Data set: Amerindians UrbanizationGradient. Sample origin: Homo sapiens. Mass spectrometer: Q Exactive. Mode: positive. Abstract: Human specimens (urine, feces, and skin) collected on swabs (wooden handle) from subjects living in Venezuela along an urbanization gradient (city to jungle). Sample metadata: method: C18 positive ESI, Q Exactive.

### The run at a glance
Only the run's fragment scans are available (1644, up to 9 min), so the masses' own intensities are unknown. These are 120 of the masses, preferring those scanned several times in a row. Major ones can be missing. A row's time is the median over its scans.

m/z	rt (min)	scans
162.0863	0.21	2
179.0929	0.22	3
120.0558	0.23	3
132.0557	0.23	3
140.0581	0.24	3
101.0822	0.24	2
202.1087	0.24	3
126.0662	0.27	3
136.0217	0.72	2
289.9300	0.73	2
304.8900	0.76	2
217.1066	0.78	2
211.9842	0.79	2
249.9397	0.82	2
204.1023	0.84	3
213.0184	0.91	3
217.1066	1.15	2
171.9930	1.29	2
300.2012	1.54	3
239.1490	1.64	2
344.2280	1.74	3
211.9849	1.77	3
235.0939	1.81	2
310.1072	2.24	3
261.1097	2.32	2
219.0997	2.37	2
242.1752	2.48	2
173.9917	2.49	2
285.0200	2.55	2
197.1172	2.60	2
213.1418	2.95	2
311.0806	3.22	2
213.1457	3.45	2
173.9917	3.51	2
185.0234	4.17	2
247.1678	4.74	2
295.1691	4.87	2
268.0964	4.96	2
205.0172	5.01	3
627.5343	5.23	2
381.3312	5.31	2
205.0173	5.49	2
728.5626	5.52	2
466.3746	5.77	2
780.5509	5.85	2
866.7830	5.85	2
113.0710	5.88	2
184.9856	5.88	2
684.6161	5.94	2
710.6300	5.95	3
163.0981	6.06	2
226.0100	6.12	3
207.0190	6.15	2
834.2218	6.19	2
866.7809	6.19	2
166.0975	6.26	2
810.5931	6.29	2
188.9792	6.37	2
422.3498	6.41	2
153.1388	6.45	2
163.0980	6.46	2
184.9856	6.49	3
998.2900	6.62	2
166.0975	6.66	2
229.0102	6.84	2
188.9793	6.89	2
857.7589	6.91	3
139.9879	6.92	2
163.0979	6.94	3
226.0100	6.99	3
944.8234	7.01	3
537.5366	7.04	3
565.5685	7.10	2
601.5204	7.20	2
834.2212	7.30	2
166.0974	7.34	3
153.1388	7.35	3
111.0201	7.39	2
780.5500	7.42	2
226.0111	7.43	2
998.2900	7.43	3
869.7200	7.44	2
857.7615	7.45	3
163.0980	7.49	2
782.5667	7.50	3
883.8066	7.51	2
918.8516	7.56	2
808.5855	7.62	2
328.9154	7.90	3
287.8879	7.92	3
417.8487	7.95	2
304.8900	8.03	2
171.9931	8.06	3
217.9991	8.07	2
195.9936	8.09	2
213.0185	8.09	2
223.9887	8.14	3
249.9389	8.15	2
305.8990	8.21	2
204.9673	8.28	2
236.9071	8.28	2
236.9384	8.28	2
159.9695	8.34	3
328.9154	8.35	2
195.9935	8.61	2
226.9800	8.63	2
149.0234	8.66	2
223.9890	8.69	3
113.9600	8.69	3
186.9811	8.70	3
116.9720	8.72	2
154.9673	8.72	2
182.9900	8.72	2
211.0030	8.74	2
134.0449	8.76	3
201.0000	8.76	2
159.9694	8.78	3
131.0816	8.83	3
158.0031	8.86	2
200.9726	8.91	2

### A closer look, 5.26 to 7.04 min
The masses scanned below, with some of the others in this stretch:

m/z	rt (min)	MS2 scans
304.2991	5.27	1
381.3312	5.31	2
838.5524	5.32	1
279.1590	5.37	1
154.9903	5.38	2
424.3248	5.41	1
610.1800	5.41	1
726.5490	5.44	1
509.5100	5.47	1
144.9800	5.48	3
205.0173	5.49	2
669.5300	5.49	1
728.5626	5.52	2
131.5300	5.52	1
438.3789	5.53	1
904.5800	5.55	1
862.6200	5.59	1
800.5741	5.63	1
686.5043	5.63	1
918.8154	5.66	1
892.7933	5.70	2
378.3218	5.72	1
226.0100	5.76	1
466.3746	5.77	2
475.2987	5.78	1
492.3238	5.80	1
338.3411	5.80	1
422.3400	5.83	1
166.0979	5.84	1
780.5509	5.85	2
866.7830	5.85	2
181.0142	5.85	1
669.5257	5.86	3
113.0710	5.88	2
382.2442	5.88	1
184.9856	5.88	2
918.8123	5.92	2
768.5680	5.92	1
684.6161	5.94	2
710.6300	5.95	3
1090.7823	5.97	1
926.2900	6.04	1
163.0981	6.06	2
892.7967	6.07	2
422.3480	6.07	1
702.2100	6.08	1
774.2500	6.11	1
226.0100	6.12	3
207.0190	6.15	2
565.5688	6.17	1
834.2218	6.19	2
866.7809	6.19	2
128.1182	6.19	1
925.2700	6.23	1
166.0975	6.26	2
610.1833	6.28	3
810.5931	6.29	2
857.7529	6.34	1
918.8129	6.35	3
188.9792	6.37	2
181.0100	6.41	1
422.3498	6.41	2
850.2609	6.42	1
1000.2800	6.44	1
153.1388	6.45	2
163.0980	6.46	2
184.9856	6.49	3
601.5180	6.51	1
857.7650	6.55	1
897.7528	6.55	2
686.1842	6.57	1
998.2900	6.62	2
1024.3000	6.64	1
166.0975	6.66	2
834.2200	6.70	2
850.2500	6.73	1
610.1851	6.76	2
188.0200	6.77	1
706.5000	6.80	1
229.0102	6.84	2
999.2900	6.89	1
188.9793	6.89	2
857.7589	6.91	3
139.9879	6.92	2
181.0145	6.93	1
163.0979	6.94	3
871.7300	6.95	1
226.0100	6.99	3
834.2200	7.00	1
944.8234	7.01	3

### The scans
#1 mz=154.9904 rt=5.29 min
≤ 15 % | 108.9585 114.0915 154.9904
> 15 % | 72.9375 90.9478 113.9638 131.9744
Likely inorganic or metal-containing ion. Estimated probability 0.80.

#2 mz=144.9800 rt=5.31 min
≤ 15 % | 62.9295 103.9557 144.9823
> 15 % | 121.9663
Likely inorganic or metal-containing ion. This scan alone may not settle the call. Estimated probability 0.50.

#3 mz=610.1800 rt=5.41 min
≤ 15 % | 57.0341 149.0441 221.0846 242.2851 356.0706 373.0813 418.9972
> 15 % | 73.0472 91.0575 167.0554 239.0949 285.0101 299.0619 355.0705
Likely siloxane background ion. Estimated probability 0.95.

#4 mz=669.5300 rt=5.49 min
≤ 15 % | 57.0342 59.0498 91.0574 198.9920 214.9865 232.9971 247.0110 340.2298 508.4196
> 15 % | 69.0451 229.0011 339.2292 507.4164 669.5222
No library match. No confident formula. By mass alone: 69.0451 C3H5N2+, 57.0342 C3H5O+.

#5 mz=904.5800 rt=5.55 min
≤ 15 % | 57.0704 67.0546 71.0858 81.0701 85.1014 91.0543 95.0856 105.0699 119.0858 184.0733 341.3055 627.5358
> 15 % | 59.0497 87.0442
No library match. No confident formula. By mass alone: 95.0856 C7H11+, 91.0543 C7H7+, 87.0442 C4H7O2+, 81.0701 C6H9+, 71.0858 C5H11+, 59.0497 C3H7O+, 57.0704 C4H9+.

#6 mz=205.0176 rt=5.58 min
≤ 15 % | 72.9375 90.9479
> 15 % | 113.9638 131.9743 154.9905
Likely inorganic or metal-containing ion. Estimated probability 0.80.

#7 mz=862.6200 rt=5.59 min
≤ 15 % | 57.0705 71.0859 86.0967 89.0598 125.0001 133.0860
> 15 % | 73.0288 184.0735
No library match. No confident formula. By mass alone: 89.0598 C4H9O2+, 86.0967 C5H12N+, 73.0288 C3H5O2+, 71.0859 C5H11+.

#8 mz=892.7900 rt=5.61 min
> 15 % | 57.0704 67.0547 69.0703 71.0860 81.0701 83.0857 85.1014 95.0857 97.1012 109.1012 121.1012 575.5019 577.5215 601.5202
Tentatively CCCCCC=CCC=CCCCCCCCC(=O)OCC(CO)OC(=O)CCCCCCCC(CCCCCCCCC)OC(=O)CCCCCCCCCCCCCCC or a related isomer (C55H102O7, [M+NH4]+). Estimated probability 0.51.
Assigned peaks: 577.5215 C37H69O4+; 575.5019 C37H67O4+; 121.1012 C9H13+; 109.1012 C8H13+; 97.1012 C7H13+; 95.0857 C7H11+; 85.1014 C6H13+; 83.0857 C6H11+; 81.0701 C6H9+; 71.0860 C5H11+; 69.0703 C5H9+; 67.0547 C5H7+; 57.0704 C4H9+

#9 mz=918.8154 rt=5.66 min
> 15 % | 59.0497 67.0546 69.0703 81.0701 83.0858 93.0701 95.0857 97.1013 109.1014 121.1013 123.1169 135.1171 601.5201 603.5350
Tentative composition C57H108NO7+.
Assigned peaks: 603.5350 C39H71O4+; 601.5201 C39H69O4+; 135.1171 C10H15+; 123.1169 C9H15+; 121.1013 C9H13+; 109.1014 C8H13+; 97.1013 C7H13+; 95.0857 C7H11+; 93.0701 C7H9+; 83.0858 C6H11+; 81.0701 C6H9+; 69.0703 C5H9+; 67.0546 C5H7+; 59.0497 C3H7O+

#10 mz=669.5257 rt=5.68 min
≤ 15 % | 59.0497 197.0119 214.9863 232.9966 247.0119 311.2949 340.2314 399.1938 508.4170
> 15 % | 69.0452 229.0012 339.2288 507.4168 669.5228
Tentative composition C34H73N2O10+. Another ion of the same compound would help confirm this. Estimated probability 0.64.
Assigned peaks: 669.5228 C34H73N2O10+ precursor; 339.2288 C18H31N2O4+; 311.2949 C20H39O2+; 69.0452 C3H5N2+

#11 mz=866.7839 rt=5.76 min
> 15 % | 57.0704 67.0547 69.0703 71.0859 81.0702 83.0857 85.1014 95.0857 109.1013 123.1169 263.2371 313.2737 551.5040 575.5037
Composition C53H104NO7+; not identified further. Estimated probability 0.99. Likely class: Glycerolipids.
Assigned peaks: 551.5040 C35H67O4+; 313.2737 C19H37O3+; 263.2371 C18H31O+; 123.1169 C9H15+; 109.1013 C8H13+; 95.0857 C7H11+; 85.1014 C6H13+; 83.0857 C6H11+; 81.0702 C6H9+; 71.0859 C5H11+; 69.0703 C5H9+; 67.0547 C5H7+; 57.0704 C4H9+

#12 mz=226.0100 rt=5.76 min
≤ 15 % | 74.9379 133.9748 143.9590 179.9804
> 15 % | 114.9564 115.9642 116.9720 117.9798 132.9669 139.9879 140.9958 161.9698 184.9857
Likely inorganic or metal-containing ion. Estimated probability 0.80.

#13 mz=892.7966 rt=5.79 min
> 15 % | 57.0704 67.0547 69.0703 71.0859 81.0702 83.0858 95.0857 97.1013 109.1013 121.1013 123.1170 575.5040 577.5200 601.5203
Tentative composition C55H106NO7+.
Assigned peaks: 577.5200 C37H69O4+; 575.5040 C37H67O4+; 123.1170 C9H15+; 121.1013 C9H13+; 109.1013 C8H13+; 97.1013 C7H13+; 95.0857 C7H11+; 83.0858 C6H11+; 81.0702 C6H9+; 71.0859 C5H11+; 69.0703 C5H9+; 67.0547 C5H7+; 57.0704 C4H9+

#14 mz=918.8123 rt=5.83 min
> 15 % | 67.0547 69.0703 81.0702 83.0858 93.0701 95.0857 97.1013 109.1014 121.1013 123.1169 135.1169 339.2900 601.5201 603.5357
Tentative composition C57H108NO7+.
Assigned peaks: 603.5357 C39H71O4+; 601.5201 C39H69O4+; 339.2900 C21H39O3+; 135.1169 C10H15+; 123.1169 C9H15+; 121.1013 C9H13+; 109.1014 C8H13+; 97.1013 C7H13+; 95.0857 C7H11+; 93.0701 C7H9+; 83.0858 C6H11+; 81.0702 C6H9+; 69.0703 C5H9+; 67.0547 C5H7+

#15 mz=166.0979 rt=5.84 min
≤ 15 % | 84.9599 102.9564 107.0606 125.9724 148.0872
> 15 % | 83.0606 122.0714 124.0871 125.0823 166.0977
C8H12N3O+; most likely C8H11N3O as [M+H]+. No structure assigned. Estimated probability 0.86.
Structure candidates for C8H11N3O [M+H]+, most likely first: N-[(2-methylpyrimidin-4-yl)methyl]acetamide, CC(=O)NCc1ccnc(C)n1 (5%); CC(=O)Cc1cnc(C)nc1N (in silico) (5%); Cc1ncc(CCC=O)c(N)n1 (in silico) (3%); none of these (87%)
Assigned peaks: 166.0977 C8H12N3O+ precursor; 148.0872 C8H10N3+; 124.0871 C6H10N3+; 122.0714 C6H8N3+; 107.0606 C6H7N2+; 83.0606 C4H7N2+

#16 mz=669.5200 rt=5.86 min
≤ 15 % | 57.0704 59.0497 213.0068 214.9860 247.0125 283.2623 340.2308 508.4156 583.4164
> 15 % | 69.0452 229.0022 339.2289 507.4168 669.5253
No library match. No confident formula. By mass alone: 69.0452 C3H5N2+, 59.0497 C3H7O+.

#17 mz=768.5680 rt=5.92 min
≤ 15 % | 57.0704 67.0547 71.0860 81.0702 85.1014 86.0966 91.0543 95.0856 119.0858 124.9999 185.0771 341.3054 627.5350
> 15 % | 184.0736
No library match. No confident formula. By mass alone: 95.0856 C7H11+, 86.0966 C5H12N+, 81.0702 C6H9+, 71.0860 C5H11+, 57.0704 C4H9+.

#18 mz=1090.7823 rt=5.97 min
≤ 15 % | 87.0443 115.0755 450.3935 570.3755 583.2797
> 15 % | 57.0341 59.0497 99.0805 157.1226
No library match. No confident formula. By mass alone: 87.0443 C4H7O2+, 59.0497 C3H7O+, 57.0341 C3H5O+.

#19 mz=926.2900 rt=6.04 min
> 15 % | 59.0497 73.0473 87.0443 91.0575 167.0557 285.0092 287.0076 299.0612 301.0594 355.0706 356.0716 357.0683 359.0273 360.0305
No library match. No confident formula. By mass alone: 87.0443 C4H7O2+, 59.0497 C3H7O+.

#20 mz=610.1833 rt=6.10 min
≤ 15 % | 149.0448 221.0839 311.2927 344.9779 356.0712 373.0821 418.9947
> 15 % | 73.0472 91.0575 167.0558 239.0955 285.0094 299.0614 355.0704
Likely siloxane background ion. Estimated probability 0.95.

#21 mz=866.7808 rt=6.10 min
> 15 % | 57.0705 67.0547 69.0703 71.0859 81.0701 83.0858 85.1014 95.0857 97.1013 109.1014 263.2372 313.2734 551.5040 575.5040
Composition C53H104NO7+; not identified further. Estimated probability 0.99. Likely class: Glycerolipids.
Assigned peaks: 551.5040 C35H67O4+; 313.2734 C19H37O3+; 263.2372 C18H31O+; 109.1014 C8H13+; 97.1013 C7H13+; 95.0857 C7H11+; 85.1014 C6H13+; 83.0858 C6H11+; 81.0701 C6H9+; 71.0859 C5H11+; 69.0703 C5H9+; 67.0547 C5H7+; 57.0705 C4H9+

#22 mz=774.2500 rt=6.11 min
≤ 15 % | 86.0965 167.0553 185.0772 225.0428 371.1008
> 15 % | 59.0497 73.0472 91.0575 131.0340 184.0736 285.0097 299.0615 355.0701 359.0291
Likely siloxane background ion. Estimated probability 0.95.

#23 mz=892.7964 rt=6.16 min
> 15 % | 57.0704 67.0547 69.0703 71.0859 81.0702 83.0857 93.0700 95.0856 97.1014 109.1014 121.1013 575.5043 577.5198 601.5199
Tentatively CCCCCC=CCC=CCCCCCCCC(=O)OCC(CO)OC(=O)CCCCCCCC(CCCCCCCCC)OC(=O)CCCCCCCCCCCCCCC or a related isomer (C55H102O7, [M+NH4]+). Estimated probability 0.51.
Assigned peaks: 577.5198 C37H69O4+; 575.5043 C37H67O4+; 121.1013 C9H13+; 109.1014 C8H13+; 97.1014 C7H13+; 95.0856 C7H11+; 93.0700 C7H9+; 83.0857 C6H11+; 81.0702 C6H9+; 71.0859 C5H11+; 69.0703 C5H9+; 67.0547 C5H7+; 57.0704 C4H9+

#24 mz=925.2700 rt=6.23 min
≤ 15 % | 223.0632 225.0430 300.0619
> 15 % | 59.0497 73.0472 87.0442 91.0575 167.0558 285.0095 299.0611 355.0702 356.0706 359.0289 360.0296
Likely siloxane background ion. Estimated probability 0.95.

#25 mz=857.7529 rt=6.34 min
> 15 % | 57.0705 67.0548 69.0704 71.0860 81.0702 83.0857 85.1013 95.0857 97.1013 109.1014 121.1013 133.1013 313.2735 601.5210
C55H101O6+; most likely C55H100O6 as [M+H]+. No structure assigned. Estimated probability 0.81.
Assigned peaks: 601.5210 C39H69O4+; 313.2735 C19H37O3+; 133.1013 C10H13+; 121.1013 C9H13+; 109.1014 C8H13+; 97.1013 C7H13+; 95.0857 C7H11+; 85.1013 C6H13+; 83.0857 C6H11+; 81.0702 C6H9+; 71.0860 C5H11+; 69.0704 C5H9+; 67.0548 C5H7+; 57.0705 C4H9+

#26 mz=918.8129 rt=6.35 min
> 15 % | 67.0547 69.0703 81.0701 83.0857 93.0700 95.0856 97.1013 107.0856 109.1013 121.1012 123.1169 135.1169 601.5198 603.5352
Tentative composition C57H108NO7+.
Assigned peaks: 603.5352 C39H71O4+; 601.5198 C39H69O4+; 135.1169 C10H15+; 123.1169 C9H15+; 121.1012 C9H13+; 109.1013 C8H13+; 107.0856 C8H11+; 97.1013 C7H13+; 95.0856 C7H11+; 93.0700 C7H9+; 83.0857 C6H11+; 81.0701 C6H9+; 69.0703 C5H9+; 67.0547 C5H7+

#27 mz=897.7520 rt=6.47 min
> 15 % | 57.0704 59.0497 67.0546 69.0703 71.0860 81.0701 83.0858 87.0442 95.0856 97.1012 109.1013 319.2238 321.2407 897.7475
Tentative composition C55H102NaO7+.
Assigned peaks: 897.7475 C55H102NaO7+ precursor; 321.2407 C18H34NaO3+; 319.2238 C18H32NaO3+; 109.1013 C8H13+; 97.1012 C7H13+; 95.0856 C7H11+; 87.0442 C4H7O2+; 83.0858 C6H11+; 81.0701 C6H9+; 71.0860 C5H11+; 69.0703 C5H9+; 67.0546 C5H7+; 59.0497 C3H7O+; 57.0704 C4H9+

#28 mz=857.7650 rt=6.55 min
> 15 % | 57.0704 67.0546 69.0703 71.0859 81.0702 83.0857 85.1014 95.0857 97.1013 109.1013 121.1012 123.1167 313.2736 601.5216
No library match. No confident formula. By mass alone: 123.1167 C9H15+, 121.1012 C9H13+, 109.1013 C8H13+, 97.1013 C7H13+, 95.0857 C7H11+, 85.1014 C6H13+, 83.0857 C6H11+, 81.0702 C6H9+, 71.0859 C5H11+, 69.0703 C5H9+, 67.0546 C5H7+, 57.0704 C4H9+.

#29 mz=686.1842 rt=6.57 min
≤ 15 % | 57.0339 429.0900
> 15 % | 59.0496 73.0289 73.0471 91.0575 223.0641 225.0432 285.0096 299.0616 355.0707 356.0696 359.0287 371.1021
Likely siloxane background ion. Estimated probability 0.95.

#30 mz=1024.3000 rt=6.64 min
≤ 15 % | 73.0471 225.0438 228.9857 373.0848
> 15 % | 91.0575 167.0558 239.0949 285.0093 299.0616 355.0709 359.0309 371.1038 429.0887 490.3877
Likely siloxane background ion. Estimated probability 0.95.

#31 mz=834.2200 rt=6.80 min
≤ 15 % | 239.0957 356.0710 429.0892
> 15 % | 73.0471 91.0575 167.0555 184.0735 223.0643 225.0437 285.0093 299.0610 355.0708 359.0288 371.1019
Likely siloxane background ion. Estimated probability 0.95.

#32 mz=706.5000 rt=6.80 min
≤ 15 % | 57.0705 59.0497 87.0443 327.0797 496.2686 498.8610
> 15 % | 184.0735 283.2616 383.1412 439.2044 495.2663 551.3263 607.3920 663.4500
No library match. No confident formula. By mass alone: 87.0443 C4H7O2+, 59.0497 C3H7O+, 57.0705 C4H9+.

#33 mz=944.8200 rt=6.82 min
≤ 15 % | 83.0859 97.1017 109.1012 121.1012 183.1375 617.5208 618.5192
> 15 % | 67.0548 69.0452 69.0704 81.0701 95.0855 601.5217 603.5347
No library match. No confident formula. By mass alone: 121.1012 C9H13+, 109.1012 C8H13+, 97.1017 C7H13+, 95.0855 C7H11+, 83.0859 C6H11+, 81.0701 C6H9+, 69.0704 C5H9+, 69.0452 C3H5N2+, 67.0548 C5H7+.

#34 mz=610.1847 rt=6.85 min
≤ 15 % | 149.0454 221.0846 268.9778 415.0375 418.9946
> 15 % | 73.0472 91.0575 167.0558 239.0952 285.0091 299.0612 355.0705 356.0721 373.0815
Likely siloxane background ion. Estimated probability 0.95.

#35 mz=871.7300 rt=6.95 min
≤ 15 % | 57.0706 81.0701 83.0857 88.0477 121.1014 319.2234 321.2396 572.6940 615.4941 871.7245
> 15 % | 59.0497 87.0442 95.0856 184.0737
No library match. No confident formula. By mass alone: 121.1014 C9H13+, 95.0856 C7H11+, 87.0442 C4H7O2+, 83.0857 C6H11+, 81.0701 C6H9+, 59.0497 C3H7O+, 57.0706 C4H9+.

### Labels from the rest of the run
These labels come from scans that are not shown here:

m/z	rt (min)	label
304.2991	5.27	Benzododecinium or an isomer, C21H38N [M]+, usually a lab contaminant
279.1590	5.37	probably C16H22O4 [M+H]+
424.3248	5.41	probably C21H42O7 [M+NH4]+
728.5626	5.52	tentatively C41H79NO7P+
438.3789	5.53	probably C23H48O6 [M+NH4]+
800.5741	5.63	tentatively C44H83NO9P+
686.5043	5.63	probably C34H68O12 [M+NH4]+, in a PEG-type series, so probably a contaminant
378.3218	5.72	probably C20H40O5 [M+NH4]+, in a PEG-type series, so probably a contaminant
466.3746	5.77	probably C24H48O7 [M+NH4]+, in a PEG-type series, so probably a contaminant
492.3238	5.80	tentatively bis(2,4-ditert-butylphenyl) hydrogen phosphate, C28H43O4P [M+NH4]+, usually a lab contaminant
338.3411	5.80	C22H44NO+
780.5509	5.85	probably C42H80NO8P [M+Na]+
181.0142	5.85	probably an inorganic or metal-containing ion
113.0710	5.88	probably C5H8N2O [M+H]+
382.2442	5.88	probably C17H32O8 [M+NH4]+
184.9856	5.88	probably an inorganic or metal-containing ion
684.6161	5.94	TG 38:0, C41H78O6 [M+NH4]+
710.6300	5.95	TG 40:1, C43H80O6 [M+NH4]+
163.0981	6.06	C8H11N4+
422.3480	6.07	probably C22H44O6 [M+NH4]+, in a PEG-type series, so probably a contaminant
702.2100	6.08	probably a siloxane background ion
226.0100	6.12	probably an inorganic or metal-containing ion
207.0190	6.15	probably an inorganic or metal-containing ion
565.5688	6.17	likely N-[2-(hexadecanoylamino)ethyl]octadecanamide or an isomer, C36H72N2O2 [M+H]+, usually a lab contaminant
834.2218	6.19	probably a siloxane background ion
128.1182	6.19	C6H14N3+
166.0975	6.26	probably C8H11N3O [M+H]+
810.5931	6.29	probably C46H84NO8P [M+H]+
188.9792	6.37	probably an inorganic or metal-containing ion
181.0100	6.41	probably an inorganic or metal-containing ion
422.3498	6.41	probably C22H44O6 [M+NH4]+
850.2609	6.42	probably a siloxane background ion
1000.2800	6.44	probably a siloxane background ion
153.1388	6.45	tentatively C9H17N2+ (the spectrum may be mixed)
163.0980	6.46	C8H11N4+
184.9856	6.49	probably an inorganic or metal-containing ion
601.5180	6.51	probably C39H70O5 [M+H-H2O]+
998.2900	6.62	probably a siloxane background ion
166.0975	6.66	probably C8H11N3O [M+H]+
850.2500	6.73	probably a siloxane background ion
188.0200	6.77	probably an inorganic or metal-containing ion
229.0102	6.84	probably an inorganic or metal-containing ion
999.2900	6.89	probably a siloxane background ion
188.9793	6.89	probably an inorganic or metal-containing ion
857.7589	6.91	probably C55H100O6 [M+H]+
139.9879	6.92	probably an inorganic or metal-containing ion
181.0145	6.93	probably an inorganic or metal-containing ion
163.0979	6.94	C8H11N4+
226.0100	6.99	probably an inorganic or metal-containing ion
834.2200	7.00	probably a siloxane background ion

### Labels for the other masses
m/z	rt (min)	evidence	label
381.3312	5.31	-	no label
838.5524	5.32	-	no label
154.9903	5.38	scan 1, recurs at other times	probably an inorganic or metal-containing ion (perhaps background, or a peak's tail)
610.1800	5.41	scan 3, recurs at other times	probably a siloxane background ion (perhaps background, or a peak's tail)
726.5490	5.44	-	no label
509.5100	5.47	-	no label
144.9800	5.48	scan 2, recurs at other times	probably an inorganic or metal-containing ion (perhaps background, or a peak's tail)
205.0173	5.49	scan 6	probably an inorganic or metal-containing ion
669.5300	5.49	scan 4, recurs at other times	no label (perhaps background, or a peak's tail)
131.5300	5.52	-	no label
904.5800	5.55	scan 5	no label
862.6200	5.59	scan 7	no label
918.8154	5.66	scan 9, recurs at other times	tentatively C57H108NO7+ (perhaps background, or a peak's tail)
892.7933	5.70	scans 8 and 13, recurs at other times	tentatively CCCCCC=CCC=CCCCCCCCC(=O)OCC(CO)OC(=O)CCCCCCCC(CCCCCCCCC)OC(=O)CCCCCCCCCCCCCCC or an isomer, C55H102O7 [M+NH4]+ (perhaps background, or a peak's tail)
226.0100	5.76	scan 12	probably an inorganic or metal-containing ion
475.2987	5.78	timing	probably [M+H]+ of the molecule that gives 492.3238 (C28H43O4P), usually a lab contaminant
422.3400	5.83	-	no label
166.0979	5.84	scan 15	probably C8H11N3O [M+H]+
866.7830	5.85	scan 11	C53H104NO7+
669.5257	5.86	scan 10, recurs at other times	tentatively C34H73N2O10+ (perhaps background, or a peak's tail)
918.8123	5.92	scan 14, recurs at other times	tentatively C57H108NO7+ (perhaps background, or a peak's tail)
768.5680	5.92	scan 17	no label
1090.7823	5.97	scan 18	no label
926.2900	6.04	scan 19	no label
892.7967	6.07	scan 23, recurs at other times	tentatively CCCCCC=CCC=CCCCCCCCC(=O)OCC(CO)OC(=O)CCCCCCCC(CCCCCCCCC)OC(=O)CCCCCCCCCCCCCCC or an isomer, C55H102O7 [M+NH4]+ (perhaps background, or a peak's tail)
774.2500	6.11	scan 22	probably a siloxane background ion
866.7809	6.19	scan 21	C53H104NO7+
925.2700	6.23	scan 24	probably a siloxane background ion
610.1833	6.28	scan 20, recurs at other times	probably a siloxane background ion (perhaps background, or a peak's tail)
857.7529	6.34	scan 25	probably C55H100O6 [M+H]+
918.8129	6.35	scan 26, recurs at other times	tentatively C57H108NO7+ (perhaps background, or a peak's tail)
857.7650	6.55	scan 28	no label
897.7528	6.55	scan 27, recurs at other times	tentatively C55H102NaO7+ (perhaps background, or a peak's tail)
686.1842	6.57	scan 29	probably a siloxane background ion
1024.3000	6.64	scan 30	probably a siloxane background ion
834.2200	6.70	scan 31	probably a siloxane background ion
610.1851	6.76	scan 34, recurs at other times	probably a siloxane background ion (perhaps background, or a peak's tail)
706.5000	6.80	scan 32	no label
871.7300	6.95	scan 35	no label
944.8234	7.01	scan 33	no label

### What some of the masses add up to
- At 5.80 min, 2 masses probably come from one molecule, tentatively bis(2,4-ditert-butylphenyl) hydrogen phosphate (C28H43O4P), usually a lab contaminant: 492.3238 [M+NH4]+ and 475.2987 [M+H]+.